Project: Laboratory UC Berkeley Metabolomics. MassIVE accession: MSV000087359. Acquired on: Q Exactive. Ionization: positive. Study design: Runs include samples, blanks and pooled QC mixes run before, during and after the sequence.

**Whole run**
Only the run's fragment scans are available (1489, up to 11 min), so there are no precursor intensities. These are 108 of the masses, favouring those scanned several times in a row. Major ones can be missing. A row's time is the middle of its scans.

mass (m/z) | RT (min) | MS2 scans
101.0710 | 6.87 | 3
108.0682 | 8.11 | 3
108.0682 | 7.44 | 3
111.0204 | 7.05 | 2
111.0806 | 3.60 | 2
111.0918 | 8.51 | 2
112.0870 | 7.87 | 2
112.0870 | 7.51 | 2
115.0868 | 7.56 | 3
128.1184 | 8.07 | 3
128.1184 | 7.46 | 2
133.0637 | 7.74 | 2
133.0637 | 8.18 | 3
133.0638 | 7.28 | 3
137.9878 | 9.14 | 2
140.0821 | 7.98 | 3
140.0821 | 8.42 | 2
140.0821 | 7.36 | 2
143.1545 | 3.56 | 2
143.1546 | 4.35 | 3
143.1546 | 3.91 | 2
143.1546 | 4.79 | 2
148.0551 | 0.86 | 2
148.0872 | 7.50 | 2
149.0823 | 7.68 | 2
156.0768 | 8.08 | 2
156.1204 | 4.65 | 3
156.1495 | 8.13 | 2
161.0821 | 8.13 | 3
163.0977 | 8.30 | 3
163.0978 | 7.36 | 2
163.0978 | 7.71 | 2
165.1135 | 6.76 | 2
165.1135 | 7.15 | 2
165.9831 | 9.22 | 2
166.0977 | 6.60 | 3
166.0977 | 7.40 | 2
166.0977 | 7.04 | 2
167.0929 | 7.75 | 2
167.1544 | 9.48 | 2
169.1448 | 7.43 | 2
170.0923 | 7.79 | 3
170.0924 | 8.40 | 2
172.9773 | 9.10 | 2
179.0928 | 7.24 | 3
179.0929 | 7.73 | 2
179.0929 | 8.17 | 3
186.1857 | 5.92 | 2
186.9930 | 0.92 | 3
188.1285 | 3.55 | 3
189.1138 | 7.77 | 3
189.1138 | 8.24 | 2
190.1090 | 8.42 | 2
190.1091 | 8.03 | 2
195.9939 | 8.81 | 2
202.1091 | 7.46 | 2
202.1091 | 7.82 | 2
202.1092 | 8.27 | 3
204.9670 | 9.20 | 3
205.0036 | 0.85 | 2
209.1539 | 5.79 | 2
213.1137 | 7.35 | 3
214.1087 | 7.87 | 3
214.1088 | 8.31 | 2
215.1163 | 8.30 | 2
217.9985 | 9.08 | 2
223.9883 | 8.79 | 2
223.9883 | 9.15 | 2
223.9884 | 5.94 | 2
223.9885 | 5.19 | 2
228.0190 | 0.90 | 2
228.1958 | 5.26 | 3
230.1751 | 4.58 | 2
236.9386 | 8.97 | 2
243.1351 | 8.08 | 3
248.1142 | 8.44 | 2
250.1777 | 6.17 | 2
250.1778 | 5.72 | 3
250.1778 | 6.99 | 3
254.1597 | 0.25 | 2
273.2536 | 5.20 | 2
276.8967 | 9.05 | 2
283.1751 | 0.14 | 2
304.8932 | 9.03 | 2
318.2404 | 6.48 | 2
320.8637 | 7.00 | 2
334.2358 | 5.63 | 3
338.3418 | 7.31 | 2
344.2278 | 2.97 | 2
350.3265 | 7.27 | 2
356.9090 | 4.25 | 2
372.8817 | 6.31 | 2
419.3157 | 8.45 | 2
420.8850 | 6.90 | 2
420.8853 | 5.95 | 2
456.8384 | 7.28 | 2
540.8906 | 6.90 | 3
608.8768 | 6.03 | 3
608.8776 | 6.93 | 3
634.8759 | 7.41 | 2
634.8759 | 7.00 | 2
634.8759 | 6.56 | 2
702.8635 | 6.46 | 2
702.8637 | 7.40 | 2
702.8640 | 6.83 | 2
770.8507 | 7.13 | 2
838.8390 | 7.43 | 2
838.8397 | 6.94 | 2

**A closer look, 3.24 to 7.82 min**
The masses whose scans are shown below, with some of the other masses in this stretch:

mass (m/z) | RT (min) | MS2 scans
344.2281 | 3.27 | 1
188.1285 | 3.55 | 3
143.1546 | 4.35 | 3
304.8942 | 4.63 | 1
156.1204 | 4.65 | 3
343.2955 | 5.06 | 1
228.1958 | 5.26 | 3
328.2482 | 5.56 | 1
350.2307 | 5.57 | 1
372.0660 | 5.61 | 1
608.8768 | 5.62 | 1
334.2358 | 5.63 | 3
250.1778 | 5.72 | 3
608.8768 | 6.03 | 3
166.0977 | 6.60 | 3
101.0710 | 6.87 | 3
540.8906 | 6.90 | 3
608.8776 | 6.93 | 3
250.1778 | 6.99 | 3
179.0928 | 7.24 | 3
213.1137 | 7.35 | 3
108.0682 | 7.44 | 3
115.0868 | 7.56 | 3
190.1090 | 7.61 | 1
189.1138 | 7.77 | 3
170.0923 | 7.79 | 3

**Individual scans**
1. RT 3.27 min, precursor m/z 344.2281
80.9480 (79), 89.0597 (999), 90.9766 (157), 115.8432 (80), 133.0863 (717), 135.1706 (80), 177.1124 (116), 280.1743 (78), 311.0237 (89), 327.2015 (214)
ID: Tentatively heptaethylene glycol, OCCOCCOCCOCCOCCOCCOCCO (C14H30O8, [M+NH4]+). This ion alone may not settle the call.
Peak assignments: 89.0597 C4H9O2+; 133.0863 C6H13O3+; 177.1124 C8H17O4+; 327.2015 C14H31O8+

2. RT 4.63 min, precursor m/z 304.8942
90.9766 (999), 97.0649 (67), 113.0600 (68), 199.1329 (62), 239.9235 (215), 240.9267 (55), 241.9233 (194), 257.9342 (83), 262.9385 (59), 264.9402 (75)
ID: Reads as inorganic or metal-containing ion.

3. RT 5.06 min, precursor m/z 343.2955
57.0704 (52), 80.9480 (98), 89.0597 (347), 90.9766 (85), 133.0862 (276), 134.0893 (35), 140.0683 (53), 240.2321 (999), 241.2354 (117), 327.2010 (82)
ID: Best ion formula, uncertain: C19H39N2O3+. Class: Carboxylic acids and derivatives. This ion alone may not settle the call.
Peak assignments: 57.0704 C4H9+; 240.2321 C15H30NO+

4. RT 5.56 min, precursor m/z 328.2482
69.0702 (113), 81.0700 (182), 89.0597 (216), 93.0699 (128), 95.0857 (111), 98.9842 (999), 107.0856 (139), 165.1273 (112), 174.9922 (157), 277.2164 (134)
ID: Best ion formula, uncertain: C18H34NO4+.

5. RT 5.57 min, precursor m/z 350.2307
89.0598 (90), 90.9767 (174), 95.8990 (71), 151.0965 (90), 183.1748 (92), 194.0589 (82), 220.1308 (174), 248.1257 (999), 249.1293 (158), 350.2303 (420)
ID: Best ion formula, uncertain: C18H33NNaO4+.
Peak assignments: 151.0965 C6H15O4+; 183.1748 C12H23O+; 220.1308 C11H19NNaO2+; 248.1257 C12H19NNaO3+; 350.2303 C18H33NNaO4+ precursor

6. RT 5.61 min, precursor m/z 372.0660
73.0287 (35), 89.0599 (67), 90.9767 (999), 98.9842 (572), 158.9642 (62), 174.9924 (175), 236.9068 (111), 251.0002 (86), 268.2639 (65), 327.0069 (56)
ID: Reads as inorganic or metal-containing ion.

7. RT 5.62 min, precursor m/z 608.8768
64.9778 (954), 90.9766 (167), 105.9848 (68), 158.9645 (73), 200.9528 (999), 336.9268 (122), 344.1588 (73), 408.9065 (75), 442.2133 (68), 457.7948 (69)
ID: Reads as inorganic or metal-containing ion.

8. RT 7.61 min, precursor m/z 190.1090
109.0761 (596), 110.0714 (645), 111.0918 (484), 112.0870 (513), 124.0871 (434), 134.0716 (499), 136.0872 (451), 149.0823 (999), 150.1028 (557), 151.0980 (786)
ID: Best ion formula, uncertain: C9H12N5+.
Peak assignments: 109.0761 C6H9N2+; 110.0714 C5H8N3+; 112.0870 C5H10N3+; 124.0871 C6H10N3+; 134.0716 C7H8N3+; 136.0872 C7H10N3+; 149.0823 C7H9N4+; 150.1028 C8H12N3+; 151.0980 C7H11N4+

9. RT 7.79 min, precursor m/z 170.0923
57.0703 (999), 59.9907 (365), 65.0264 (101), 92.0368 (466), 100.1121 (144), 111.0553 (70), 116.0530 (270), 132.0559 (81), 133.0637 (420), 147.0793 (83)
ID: Best ion formula, uncertain: C7H12N3O2+.
Peak assignments: 57.0703 C4H9+; 65.0264 C4H3N+•; 92.0368 C5H4N2+•; 111.0553 C5H7N2O+; 133.0637 C7H7N3+•

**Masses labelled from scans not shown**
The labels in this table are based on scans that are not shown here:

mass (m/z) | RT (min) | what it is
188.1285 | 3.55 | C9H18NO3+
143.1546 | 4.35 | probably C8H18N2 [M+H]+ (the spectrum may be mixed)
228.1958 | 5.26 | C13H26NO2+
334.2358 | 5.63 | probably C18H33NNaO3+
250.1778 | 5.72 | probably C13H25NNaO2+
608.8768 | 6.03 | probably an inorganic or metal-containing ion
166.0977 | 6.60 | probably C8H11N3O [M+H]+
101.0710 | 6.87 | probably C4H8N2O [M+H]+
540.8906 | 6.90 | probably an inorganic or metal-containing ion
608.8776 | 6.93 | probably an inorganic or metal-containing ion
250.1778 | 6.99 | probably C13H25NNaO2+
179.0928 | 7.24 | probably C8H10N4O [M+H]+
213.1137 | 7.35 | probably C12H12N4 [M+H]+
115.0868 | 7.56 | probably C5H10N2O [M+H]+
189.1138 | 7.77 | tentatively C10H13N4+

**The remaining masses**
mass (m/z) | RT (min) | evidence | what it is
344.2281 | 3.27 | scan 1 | tentatively heptaethylene glycol, C14H30O8 [M+NH4]+, usually a lab contaminant
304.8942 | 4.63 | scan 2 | probably an inorganic or metal-containing ion
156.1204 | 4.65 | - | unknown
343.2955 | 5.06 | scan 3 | tentatively C19H39N2O3+
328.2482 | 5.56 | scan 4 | tentatively C18H34NO4+
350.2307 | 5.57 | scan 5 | tentatively C18H33NNaO4+
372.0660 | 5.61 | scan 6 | probably an inorganic or metal-containing ion
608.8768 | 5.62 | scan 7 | probably an inorganic or metal-containing ion
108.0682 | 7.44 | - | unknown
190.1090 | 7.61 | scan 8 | tentatively C9H12N5+
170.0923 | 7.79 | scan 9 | tentatively C7H12N3O2+